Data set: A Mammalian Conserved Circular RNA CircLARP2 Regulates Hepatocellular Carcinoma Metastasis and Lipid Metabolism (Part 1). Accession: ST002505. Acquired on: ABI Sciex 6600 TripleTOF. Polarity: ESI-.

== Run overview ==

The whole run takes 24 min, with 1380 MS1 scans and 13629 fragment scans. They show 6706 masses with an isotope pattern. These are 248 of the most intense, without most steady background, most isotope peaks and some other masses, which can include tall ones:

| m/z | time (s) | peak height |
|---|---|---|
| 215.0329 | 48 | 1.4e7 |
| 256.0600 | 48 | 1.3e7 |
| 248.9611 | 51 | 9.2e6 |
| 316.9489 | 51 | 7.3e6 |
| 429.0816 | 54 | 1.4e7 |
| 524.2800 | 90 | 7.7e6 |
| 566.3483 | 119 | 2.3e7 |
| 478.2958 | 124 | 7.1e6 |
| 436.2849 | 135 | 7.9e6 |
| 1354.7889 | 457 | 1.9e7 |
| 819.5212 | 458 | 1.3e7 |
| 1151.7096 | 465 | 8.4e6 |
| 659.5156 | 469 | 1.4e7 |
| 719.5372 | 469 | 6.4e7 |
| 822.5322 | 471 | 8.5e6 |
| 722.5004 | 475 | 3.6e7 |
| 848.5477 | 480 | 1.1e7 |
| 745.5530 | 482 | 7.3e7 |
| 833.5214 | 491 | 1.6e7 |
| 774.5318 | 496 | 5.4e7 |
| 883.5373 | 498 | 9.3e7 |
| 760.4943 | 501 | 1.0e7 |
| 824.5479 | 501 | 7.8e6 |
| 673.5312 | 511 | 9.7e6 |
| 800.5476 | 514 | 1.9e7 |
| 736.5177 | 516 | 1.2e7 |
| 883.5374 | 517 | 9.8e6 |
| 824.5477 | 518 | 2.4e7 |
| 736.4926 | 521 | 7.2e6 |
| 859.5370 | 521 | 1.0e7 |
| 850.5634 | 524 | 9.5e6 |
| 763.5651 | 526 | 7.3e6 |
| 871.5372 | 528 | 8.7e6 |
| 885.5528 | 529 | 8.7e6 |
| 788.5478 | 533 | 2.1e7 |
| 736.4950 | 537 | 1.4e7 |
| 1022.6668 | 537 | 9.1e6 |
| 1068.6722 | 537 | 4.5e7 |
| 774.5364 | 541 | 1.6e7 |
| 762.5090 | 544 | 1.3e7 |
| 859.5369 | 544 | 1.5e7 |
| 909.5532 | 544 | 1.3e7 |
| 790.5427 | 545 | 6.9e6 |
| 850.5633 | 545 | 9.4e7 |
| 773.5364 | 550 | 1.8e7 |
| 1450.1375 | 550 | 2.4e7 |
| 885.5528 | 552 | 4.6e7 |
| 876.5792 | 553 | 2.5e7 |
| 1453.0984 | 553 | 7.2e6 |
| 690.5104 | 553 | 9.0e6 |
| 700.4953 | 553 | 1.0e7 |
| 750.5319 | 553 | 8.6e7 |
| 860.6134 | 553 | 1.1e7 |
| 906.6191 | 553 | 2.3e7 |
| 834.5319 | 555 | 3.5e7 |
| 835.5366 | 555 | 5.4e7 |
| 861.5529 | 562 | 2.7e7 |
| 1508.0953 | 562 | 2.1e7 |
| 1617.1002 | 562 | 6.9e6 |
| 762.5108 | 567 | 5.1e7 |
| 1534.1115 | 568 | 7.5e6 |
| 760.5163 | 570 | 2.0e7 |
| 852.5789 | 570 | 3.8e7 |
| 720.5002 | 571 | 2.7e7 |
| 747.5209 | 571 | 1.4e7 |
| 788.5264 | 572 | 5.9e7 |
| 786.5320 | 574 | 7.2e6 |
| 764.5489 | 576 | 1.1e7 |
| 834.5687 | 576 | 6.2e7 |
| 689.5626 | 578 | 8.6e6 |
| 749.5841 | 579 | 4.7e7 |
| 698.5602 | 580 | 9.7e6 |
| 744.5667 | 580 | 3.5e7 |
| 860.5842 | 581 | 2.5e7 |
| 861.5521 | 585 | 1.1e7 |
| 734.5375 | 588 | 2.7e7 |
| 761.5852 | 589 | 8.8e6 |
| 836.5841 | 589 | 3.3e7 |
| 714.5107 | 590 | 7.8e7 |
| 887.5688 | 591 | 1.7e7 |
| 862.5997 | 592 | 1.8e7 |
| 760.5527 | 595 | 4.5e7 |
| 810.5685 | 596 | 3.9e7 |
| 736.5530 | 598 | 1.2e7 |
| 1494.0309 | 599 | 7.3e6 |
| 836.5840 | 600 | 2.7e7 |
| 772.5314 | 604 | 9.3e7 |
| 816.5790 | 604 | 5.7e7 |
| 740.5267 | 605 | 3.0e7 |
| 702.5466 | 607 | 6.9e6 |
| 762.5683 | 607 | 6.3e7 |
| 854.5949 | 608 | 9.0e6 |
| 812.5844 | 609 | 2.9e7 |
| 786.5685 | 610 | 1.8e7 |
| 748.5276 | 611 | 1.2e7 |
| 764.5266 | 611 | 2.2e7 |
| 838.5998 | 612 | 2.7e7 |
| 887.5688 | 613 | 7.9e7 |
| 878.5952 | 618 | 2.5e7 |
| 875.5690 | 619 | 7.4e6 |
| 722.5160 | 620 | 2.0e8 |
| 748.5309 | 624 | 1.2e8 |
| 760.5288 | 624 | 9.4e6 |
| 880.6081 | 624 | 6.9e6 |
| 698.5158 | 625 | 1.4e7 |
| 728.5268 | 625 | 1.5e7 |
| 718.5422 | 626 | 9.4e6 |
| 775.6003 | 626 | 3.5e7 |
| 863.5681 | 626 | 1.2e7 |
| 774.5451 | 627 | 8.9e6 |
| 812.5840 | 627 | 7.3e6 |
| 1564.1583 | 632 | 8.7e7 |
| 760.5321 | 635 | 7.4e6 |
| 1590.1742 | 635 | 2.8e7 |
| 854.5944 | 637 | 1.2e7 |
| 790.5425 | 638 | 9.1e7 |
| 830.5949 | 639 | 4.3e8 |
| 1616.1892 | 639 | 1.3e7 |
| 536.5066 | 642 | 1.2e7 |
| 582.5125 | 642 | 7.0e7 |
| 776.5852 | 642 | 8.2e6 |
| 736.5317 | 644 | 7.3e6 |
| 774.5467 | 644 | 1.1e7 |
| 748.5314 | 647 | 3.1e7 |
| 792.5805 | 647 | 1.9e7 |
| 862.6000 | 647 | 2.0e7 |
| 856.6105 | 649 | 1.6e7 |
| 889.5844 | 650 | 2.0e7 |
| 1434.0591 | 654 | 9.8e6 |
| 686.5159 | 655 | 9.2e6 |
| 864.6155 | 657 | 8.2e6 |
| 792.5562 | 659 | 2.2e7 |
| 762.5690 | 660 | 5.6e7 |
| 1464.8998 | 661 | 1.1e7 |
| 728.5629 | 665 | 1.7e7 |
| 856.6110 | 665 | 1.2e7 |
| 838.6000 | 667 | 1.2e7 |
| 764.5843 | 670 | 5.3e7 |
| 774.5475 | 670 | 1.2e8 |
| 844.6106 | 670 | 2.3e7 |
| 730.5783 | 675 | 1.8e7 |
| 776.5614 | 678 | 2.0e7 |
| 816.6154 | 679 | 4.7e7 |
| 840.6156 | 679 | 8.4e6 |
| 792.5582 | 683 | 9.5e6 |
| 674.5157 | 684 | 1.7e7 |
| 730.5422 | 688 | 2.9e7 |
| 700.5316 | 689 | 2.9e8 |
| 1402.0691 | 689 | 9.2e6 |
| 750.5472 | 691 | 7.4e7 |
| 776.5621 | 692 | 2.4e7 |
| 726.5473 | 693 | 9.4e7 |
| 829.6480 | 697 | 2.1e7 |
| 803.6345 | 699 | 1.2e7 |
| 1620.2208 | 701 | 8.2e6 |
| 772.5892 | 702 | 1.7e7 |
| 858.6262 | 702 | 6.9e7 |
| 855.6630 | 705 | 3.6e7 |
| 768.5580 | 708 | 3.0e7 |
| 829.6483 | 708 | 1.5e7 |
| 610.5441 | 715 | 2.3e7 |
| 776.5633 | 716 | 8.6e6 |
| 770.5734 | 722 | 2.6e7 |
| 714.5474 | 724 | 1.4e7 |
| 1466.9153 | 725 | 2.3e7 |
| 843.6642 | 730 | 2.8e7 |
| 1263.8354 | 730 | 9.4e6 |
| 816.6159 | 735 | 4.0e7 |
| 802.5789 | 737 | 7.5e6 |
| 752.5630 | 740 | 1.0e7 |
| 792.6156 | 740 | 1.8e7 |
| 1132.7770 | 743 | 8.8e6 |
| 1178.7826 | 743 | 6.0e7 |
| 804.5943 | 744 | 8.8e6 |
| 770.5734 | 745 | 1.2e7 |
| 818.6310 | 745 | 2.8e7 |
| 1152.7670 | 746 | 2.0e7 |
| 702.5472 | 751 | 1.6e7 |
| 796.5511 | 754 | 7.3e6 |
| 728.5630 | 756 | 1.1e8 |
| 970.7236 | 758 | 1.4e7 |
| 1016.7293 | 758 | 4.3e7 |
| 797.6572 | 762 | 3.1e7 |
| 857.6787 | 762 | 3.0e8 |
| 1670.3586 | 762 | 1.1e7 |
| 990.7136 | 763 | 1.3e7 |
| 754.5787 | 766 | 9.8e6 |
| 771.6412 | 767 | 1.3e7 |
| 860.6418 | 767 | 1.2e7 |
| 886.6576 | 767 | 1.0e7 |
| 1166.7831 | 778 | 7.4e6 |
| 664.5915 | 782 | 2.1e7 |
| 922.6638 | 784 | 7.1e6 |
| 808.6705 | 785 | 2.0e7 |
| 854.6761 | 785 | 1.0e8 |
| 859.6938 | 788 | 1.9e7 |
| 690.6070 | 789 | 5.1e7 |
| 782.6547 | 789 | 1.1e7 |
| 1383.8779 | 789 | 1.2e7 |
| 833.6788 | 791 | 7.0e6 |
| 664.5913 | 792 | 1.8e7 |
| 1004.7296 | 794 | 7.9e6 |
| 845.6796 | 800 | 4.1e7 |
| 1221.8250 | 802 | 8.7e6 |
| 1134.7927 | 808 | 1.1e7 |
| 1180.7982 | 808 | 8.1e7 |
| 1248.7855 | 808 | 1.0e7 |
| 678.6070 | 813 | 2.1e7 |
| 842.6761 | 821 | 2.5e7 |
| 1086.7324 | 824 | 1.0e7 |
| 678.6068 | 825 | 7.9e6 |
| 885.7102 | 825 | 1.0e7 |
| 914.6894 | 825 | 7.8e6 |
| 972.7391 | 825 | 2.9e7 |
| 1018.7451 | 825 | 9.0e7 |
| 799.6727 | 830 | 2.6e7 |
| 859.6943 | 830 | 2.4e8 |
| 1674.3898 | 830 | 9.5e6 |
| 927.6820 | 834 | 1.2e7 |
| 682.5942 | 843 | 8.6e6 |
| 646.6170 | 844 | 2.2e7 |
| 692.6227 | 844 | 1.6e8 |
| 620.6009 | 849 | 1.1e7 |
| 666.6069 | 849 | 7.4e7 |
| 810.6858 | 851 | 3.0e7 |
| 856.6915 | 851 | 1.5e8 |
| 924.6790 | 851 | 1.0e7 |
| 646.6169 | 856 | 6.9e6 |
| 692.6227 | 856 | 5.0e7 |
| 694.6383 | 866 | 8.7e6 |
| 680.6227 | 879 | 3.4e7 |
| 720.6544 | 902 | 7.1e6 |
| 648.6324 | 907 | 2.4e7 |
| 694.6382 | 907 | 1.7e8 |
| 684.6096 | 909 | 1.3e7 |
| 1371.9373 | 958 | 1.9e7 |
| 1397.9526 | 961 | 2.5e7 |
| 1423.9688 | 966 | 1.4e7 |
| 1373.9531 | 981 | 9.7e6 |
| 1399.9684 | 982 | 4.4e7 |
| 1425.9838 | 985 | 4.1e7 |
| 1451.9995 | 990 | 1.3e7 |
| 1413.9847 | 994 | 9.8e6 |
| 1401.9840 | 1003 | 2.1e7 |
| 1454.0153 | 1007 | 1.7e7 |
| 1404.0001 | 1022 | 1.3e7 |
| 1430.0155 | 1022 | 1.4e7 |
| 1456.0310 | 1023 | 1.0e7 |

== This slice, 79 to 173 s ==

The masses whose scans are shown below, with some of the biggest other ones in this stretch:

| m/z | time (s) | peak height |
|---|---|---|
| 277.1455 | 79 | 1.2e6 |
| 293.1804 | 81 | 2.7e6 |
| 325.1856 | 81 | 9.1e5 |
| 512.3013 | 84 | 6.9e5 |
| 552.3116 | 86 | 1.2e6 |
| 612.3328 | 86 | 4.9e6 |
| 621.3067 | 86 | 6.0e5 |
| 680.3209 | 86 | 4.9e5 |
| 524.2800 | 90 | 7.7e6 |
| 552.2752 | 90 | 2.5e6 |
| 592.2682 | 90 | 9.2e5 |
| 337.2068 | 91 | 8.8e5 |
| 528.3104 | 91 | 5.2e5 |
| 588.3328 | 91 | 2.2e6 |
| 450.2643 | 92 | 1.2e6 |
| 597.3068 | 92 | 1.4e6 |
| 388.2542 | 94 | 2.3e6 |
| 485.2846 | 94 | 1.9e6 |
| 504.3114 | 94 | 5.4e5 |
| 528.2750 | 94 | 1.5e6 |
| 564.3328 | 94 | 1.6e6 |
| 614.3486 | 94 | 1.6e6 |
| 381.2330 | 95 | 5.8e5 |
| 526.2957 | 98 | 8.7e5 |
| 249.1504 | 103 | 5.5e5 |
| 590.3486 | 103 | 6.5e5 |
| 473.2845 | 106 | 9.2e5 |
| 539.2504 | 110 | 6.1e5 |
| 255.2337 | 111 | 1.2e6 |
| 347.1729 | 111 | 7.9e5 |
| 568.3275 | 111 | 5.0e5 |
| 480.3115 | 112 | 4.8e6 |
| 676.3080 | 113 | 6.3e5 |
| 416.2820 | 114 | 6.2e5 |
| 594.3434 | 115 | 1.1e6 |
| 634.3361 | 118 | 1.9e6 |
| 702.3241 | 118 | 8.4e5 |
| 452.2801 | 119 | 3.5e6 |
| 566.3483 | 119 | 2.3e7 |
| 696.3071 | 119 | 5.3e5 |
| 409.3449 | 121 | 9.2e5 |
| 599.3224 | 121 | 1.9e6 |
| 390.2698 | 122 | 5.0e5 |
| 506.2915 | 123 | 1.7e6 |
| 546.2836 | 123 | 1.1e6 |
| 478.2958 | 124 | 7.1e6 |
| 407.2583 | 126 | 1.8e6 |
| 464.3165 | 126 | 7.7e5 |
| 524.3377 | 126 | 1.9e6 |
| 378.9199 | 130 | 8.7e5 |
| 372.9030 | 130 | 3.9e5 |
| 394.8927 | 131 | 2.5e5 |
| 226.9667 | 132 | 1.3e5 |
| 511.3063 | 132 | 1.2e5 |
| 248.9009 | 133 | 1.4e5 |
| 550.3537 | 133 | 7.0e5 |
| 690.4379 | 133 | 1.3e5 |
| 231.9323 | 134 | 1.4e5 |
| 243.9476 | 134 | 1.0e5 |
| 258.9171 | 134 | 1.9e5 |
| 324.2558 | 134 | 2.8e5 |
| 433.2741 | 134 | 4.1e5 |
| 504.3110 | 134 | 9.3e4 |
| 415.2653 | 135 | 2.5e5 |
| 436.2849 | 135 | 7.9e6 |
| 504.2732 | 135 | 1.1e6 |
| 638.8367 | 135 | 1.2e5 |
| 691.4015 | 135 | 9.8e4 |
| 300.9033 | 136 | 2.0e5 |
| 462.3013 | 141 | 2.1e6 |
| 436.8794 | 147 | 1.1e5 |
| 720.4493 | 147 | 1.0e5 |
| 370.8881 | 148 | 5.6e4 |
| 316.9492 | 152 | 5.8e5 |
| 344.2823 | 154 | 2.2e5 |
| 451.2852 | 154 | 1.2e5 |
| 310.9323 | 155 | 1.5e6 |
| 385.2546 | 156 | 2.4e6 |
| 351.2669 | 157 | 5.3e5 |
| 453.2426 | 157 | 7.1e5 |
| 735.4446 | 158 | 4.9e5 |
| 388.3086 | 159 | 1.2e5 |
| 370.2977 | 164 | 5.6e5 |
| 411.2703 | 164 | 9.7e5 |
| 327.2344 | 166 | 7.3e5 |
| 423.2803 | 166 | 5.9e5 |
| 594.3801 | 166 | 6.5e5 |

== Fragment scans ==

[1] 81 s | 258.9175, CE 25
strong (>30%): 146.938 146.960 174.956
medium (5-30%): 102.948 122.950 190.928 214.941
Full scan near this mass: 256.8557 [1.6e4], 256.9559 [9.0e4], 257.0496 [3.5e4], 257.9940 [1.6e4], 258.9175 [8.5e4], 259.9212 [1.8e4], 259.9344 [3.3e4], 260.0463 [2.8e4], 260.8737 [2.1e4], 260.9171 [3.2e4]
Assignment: Likely inorganic or metal-containing ion.

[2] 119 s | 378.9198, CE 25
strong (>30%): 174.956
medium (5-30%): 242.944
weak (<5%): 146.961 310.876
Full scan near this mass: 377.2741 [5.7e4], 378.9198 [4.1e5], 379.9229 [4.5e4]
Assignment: Likely inorganic or metal-containing ion.

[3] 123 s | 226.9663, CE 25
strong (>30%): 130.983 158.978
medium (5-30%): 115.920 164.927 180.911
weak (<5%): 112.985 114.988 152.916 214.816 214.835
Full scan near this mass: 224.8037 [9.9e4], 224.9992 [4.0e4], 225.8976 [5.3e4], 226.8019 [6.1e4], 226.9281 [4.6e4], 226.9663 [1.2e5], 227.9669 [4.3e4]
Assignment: Likely inorganic or metal-containing ion.

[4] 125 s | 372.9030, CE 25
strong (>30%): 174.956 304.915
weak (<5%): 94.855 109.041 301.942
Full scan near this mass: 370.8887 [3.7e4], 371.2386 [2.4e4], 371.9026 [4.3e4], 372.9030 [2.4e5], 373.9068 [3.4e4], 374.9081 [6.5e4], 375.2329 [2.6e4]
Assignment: Likely inorganic or metal-containing ion. A better scan would help confirm this.

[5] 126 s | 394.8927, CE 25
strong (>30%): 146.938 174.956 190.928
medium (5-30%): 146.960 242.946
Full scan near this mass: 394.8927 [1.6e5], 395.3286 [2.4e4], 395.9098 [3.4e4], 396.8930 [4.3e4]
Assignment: Likely inorganic or metal-containing ion.

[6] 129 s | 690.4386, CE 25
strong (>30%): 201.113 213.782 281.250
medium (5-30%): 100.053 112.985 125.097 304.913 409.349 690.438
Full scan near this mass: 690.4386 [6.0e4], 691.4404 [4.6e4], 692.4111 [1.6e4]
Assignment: Ion C35H65NO10P-, likely [M-H]- of C35H66NO10P; structure open. Class: Glycerophospholipids.
Assigned peaks: m/z 690.438 C35H65NO10P- precursor | m/z 281.250 C18H33O2- | m/z 201.113 C10H17O4- | m/z 125.097 C8H13O-

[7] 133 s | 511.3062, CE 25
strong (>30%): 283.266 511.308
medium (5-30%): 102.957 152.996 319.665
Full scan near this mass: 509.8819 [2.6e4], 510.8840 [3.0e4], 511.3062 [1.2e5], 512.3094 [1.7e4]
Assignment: A weak lead: LPG 18:0, C24H49O9P, [M-H]-.
Assigned peaks: m/z 511.308 C24H48O9P- precursor | m/z 283.266 C18H35O2- | m/z 152.996 C3H6O5P-

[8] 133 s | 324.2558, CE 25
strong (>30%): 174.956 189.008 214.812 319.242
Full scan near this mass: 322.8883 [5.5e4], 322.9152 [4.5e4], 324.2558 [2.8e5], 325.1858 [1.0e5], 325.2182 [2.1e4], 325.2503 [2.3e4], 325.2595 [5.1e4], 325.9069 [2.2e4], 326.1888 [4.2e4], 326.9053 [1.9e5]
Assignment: Ion formula probably C19H34NO3-. Much of the strong signal is not assigned to this ion.

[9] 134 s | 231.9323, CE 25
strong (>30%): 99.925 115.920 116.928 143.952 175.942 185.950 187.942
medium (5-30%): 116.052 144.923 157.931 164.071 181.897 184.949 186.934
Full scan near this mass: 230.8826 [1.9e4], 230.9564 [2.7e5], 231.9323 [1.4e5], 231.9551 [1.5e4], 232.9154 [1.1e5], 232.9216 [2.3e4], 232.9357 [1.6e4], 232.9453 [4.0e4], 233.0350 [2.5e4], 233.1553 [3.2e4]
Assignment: Likely inorganic or metal-containing ion.

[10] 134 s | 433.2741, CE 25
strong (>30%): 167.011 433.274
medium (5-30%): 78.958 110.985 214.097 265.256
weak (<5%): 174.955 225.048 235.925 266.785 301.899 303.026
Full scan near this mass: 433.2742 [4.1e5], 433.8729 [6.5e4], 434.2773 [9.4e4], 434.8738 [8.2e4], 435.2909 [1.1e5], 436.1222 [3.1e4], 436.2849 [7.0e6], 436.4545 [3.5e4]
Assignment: Ion formula probably C22H42O6P-.
Assigned peaks: m/z 433.274 C22H42O6P- precursor | m/z 167.011 C4H8O5P- | m/z 110.985 CH4O4P-

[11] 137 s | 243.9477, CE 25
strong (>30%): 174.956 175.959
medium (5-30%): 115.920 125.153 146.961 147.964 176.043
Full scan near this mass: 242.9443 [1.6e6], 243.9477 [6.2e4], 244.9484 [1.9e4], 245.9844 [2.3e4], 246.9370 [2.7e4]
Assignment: Likely inorganic or metal-containing ion.

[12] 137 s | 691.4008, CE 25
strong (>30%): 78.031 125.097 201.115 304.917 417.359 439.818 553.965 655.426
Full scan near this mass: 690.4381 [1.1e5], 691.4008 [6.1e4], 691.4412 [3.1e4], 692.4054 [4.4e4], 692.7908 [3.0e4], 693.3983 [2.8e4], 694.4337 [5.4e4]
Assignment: Ion formula probably C39H60ClO8-. This ion alone may not settle the call.
Assigned peaks: m/z 655.426 C39H59O8- (HCl lost) | m/z 417.359 C24H49O5- | m/z 201.115 C10H17O4- | m/z 125.097 C8H13O-

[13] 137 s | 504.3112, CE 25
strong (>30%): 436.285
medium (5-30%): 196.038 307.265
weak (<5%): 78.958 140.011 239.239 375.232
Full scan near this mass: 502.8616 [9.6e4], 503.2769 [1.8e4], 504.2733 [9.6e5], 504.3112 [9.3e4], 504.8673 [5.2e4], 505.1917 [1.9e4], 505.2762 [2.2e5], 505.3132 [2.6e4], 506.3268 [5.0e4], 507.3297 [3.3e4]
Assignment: Ion C25H47NO7P-, likely [M-H]- of C25H48NO7P; structure open. Class: Glycerophospholipids. The spectrum may be mixed.
Assigned peaks: m/z 436.285 C21H43NO6P- (C4H4O lost) | m/z 307.265 C20H35O2- | m/z 196.038 C5H11NO5P-

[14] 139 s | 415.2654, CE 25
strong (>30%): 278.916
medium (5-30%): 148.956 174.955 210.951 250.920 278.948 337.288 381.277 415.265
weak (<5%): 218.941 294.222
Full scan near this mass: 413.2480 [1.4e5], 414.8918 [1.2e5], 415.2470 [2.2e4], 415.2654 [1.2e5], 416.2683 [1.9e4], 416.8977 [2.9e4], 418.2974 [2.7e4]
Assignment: Ion C21H39N2O4S-, likely [M-H]- of C21H40N2O4S; structure open. Much of the strong signal is not assigned to this ion. The spectrum may be mixed.

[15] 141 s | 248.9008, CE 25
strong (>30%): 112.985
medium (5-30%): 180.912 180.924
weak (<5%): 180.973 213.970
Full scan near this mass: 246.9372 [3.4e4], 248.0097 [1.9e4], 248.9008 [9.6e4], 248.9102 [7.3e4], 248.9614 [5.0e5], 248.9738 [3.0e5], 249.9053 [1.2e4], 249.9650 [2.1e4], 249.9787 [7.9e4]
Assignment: Likely inorganic or metal-containing ion. The spectrum may be mixed.

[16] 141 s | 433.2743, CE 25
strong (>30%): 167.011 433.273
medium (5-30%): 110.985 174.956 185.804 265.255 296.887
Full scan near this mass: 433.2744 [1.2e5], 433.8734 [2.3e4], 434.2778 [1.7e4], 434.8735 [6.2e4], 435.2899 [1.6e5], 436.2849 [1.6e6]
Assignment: Ion formula probably C22H42O6P-. This ion alone may not settle the call.

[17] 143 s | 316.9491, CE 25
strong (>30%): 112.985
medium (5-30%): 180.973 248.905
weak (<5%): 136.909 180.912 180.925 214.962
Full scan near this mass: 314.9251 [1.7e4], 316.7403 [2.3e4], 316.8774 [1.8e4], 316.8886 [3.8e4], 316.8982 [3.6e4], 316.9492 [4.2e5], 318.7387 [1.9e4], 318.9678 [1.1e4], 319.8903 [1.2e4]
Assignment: Likely inorganic or metal-containing ion.

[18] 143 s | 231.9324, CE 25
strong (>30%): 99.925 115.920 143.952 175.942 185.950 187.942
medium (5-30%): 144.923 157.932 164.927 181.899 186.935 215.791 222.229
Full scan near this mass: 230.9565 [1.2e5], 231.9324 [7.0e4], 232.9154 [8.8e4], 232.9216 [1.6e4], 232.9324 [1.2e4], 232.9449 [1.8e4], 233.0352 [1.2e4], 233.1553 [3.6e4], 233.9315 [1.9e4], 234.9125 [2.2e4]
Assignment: Likely inorganic or metal-containing ion.

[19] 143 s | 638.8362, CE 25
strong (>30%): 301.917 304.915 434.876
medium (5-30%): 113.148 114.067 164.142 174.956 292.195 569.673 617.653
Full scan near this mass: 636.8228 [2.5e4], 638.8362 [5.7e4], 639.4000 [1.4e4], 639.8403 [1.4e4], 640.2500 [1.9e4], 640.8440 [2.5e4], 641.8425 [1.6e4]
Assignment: Likely inorganic or metal-containing ion.

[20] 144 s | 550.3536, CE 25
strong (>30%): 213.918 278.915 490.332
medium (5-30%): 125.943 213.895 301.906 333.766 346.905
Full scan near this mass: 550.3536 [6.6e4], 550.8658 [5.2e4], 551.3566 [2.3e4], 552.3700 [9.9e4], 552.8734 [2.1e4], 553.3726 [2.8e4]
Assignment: Ion formula probably C27H53NO8P-. Much of the strong signal is not assigned to this ion.

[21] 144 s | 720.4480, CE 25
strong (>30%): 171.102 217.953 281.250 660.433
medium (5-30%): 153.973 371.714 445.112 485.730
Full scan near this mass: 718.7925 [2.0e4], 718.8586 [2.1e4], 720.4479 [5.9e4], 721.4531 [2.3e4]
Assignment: Ion formula probably C36H67NO11P-.
Assigned peaks: m/z 281.250 C18H33O2- | m/z 171.102 C9H15O3-

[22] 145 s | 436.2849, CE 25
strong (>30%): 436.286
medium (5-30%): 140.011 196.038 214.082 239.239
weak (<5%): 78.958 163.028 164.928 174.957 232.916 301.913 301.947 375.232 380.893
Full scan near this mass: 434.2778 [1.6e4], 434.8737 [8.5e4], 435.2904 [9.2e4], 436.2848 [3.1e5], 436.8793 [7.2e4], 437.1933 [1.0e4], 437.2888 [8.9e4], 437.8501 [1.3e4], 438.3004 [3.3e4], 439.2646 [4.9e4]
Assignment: Ion formula C21H43NO6P-; adduct and structure open. Class: Glycerophospholipids. A better scan would help confirm this.
Assigned peaks: m/z 436.286 C21H43NO6P- precursor | m/z 375.232 C19H36O5P- (C2H7NO lost) | m/z 239.239 C16H31O- | m/z 196.038 C5H11NO5P-

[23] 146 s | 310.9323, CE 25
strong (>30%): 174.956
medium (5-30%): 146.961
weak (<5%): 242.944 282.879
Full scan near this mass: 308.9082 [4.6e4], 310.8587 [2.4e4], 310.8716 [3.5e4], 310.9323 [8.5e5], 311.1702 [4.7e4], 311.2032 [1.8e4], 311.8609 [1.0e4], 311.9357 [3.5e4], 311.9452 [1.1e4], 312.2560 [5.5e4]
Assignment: Likely inorganic or metal-containing ion.

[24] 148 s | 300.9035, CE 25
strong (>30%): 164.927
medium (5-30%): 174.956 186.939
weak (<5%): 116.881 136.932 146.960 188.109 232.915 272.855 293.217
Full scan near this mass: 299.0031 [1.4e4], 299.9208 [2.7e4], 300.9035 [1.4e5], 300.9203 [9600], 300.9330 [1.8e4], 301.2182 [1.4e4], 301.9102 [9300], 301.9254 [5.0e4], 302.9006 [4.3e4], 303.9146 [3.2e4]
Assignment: Likely inorganic or metal-containing ion.

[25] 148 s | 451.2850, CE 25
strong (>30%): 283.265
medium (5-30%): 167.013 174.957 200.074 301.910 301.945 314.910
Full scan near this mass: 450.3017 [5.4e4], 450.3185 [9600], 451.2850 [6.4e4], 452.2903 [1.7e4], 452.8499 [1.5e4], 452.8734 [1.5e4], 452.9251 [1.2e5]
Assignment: [M-H]- of C22H45O7P; a weak lead is CCCCCCCCCCCCCCCCCC(=O)OCC(O)COP(=O)(O)OC or something close to it. Class: Glycerophospholipids. A better scan would help confirm this.
Assigned peaks: m/z 283.265 C18H35O2- | m/z 167.013 C4H8O5P-

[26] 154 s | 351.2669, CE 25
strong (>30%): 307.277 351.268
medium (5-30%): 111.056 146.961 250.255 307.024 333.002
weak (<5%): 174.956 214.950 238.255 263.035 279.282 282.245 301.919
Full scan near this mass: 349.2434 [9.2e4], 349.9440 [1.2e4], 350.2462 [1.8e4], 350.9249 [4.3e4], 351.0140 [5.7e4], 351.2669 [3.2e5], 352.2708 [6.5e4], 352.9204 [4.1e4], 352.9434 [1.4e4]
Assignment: Ion formula probably C20H35N2O3-.
Assigned peaks: m/z 351.268 C20H35N2O3- precursor | m/z 307.277 C19H35N2O- (CO2 lost) | m/z 279.282 C18H35N2- (C2O3 lost) | m/z 250.255 C17H32N- | m/z 238.255 C16H32N-

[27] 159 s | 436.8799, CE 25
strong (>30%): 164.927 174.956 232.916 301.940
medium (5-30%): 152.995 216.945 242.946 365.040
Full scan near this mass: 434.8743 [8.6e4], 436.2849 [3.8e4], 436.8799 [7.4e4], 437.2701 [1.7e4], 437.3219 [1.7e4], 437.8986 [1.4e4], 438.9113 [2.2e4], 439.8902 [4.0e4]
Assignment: Likely inorganic or metal-containing ion.

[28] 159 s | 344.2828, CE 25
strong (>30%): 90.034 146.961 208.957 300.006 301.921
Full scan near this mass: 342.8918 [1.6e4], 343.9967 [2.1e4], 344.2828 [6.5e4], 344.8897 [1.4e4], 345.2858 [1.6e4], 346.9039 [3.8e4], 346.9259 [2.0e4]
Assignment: Ion formula probably C19H38NO4-. A better scan would help confirm this. Much of the strong signal is not assigned to this ion.

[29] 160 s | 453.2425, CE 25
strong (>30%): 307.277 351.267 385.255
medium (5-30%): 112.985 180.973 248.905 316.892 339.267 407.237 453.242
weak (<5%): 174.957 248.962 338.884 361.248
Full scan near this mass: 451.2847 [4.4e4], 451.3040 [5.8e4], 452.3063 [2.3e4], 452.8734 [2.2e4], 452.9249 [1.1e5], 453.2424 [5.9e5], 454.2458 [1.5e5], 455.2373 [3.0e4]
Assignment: Ion formula probably C21H38N2NaO5S-. This ion alone may not settle the call.
Assigned peaks: m/z 453.242 C21H38N2NaO5S- precursor | m/z 407.237 C20H36N2NaO3S- (CH2O2 lost) | m/z 385.255 C20H37N2O3S- (CHNaO2 lost) | m/z 351.267 C20H35N2O3- | m/z 339.267 C19H35N2O3- | m/z 307.277 C19H35N2O-

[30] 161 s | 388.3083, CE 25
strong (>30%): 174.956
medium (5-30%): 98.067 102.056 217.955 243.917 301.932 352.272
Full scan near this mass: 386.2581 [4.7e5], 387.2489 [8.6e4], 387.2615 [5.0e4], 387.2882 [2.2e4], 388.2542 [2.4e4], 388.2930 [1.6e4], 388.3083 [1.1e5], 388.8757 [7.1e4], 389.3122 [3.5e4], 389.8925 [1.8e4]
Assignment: Ion formula probably C21H42NO5-. This ion alone may not settle the call. Much of the strong signal is not assigned to this ion.

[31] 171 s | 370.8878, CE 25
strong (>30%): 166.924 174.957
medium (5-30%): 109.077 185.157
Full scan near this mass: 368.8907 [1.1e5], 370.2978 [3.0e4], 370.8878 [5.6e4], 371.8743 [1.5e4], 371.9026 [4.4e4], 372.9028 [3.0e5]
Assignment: Likely inorganic or metal-containing ion.

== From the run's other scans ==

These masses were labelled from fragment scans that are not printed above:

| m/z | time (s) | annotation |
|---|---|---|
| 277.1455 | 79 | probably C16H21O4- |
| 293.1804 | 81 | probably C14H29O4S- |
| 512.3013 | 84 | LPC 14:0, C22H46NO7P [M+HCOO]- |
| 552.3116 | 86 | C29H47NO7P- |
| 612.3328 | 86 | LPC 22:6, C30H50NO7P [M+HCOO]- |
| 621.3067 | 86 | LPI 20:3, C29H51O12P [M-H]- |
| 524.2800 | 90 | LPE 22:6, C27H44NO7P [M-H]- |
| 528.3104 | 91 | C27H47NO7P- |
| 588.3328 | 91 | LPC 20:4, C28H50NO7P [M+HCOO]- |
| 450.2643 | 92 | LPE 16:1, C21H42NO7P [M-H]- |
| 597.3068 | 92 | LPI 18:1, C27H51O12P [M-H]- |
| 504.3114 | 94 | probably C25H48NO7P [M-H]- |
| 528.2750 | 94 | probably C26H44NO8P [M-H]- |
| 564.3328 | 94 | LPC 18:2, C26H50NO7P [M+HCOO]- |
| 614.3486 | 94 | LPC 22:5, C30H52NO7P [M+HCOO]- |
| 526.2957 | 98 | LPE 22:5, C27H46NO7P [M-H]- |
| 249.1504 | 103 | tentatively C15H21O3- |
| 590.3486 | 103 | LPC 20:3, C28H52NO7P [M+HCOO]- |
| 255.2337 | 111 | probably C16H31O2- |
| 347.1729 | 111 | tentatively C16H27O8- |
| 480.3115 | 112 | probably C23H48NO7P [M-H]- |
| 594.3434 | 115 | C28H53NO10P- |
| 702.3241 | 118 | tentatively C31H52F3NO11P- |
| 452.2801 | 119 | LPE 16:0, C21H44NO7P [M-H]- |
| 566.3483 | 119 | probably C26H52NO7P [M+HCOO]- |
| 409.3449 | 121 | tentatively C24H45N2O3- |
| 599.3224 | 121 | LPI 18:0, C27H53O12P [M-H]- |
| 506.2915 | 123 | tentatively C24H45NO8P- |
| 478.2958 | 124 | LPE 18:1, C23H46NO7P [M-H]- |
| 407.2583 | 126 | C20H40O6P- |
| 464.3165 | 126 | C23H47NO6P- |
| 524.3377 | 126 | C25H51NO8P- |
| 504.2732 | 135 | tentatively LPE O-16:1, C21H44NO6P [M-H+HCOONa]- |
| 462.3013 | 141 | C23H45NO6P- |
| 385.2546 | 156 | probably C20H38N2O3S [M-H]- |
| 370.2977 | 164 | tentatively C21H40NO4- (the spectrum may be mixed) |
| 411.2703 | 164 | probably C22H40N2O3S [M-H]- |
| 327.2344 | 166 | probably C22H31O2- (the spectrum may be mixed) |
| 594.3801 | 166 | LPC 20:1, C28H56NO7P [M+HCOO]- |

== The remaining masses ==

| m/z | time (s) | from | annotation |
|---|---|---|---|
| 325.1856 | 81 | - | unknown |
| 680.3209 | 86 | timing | probably [M+HCOO+HCOONa]- of the molecule that gives 612.3328 (LPC 22:6) |
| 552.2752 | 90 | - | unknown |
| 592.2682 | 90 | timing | probably [M-H+HCOONa]- of the molecule that gives 524.2800 (LPE 22:6) |
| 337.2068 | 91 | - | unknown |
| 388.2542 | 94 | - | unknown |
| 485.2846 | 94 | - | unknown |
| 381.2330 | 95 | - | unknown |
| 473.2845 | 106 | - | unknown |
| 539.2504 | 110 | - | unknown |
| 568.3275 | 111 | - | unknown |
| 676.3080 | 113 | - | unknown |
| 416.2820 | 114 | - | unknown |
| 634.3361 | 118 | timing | probably [M+HCOO+HCOONa]- of the molecule that gives 566.3483 (C26H52NO7P) |
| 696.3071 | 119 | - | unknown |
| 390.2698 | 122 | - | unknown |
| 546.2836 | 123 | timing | probably [M-H+HCOONa]- of the molecule that gives 478.2958 (LPE 18:1) |
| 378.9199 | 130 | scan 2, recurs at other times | probably an inorganic or metal-containing ion (perhaps background, or a peak's tail) |
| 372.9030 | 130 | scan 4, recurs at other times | probably an inorganic or metal-containing ion (perhaps background, or a peak's tail) |
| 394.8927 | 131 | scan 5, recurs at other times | probably an inorganic or metal-containing ion (perhaps background, or a peak's tail) |
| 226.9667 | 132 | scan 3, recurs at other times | probably an inorganic or metal-containing ion (perhaps background, or a peak's tail) |
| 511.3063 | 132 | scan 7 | tentatively LPG 18:0, C24H49O9P [M-H]- |
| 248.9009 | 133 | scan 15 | probably an inorganic or metal-containing ion |
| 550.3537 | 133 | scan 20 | tentatively C27H53NO8P- (the spectrum may be mixed) |
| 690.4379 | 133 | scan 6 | probably C35H66NO10P [M-H]- |
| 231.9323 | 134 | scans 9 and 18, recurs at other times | probably an inorganic or metal-containing ion (perhaps background, or a peak's tail) |
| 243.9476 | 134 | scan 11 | probably an inorganic or metal-containing ion |
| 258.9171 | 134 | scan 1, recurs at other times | probably an inorganic or metal-containing ion (perhaps background, or a peak's tail) |
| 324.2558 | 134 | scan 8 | tentatively C19H34NO3- (the spectrum may be mixed) |
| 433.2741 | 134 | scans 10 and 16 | tentatively C22H42O6P- |
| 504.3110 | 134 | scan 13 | probably C25H48NO7P [M-H]- (the spectrum may be mixed) |
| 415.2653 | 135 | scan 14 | probably C21H40N2O4S [M-H]- (the spectrum may be mixed) |
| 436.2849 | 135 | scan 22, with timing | probably [M-H]- of the molecule that gives 504.2732 (tentatively LPE O-16:1) |
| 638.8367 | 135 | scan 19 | probably an inorganic or metal-containing ion |
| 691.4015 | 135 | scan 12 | tentatively C39H60ClO8- |
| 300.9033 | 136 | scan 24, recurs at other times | probably an inorganic or metal-containing ion (perhaps background, or a peak's tail) |
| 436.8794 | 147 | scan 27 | probably an inorganic or metal-containing ion |
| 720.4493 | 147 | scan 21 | tentatively C36H67NO11P- |
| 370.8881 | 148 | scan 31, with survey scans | probably an isotope peak of 368.8910 |
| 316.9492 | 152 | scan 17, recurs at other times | probably an inorganic or metal-containing ion (perhaps background, or a peak's tail) |
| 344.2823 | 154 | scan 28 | tentatively C19H38NO4- (the spectrum may be mixed) |
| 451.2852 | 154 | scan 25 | tentatively CCCCCCCCCCCCCCCCCC(=O)OCC(O)COP(=O)(O)OC or an isomer, C22H45O7P [M-H]- |
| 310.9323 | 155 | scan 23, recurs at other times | probably an inorganic or metal-containing ion (perhaps background, or a peak's tail) |
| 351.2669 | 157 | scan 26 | tentatively C20H35N2O3- |
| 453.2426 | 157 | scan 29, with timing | probably [M-H+HCOONa]- of the molecule that gives 385.2546 (C20H38N2O3S) |
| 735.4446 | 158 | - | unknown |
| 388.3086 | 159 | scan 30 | tentatively C21H42NO5- (the spectrum may be mixed) |
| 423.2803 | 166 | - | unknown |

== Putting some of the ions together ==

- At 86 s, 2 masses probably come from one molecule, LPC 22:6 (C30H50NO7P): 612.3328 [M+HCOO]- and 680.3209 [M+HCOO+HCOONa]-.
- At 90 s, 2 masses probably come from one molecule, LPE 22:6 (C27H44NO7P): 524.2800 [M-H]- and 592.2682 [M-H+HCOONa]-.
- At 119 s, 2 masses probably come from one molecule, C26H52NO7P: 566.3483 [M+HCOO]- and 634.3361 [M+HCOO+HCOONa]-.
- At 124 s, 2 masses probably come from one molecule, LPE 18:1 (C23H46NO7P): 478.2958 [M-H]- and 546.2836 [M-H+HCOONa]-.
- At 135 s, 2 masses probably come from one molecule, tentatively LPE O-16:1 (C21H44NO6P): 504.2732 [M-H+HCOONa]- and 436.2849 [M-H]-.
- At 156 s, 2 masses probably come from one molecule, C20H38N2O3S: 385.2546 [M-H]- and 453.2426 [M-H+HCOONa]-.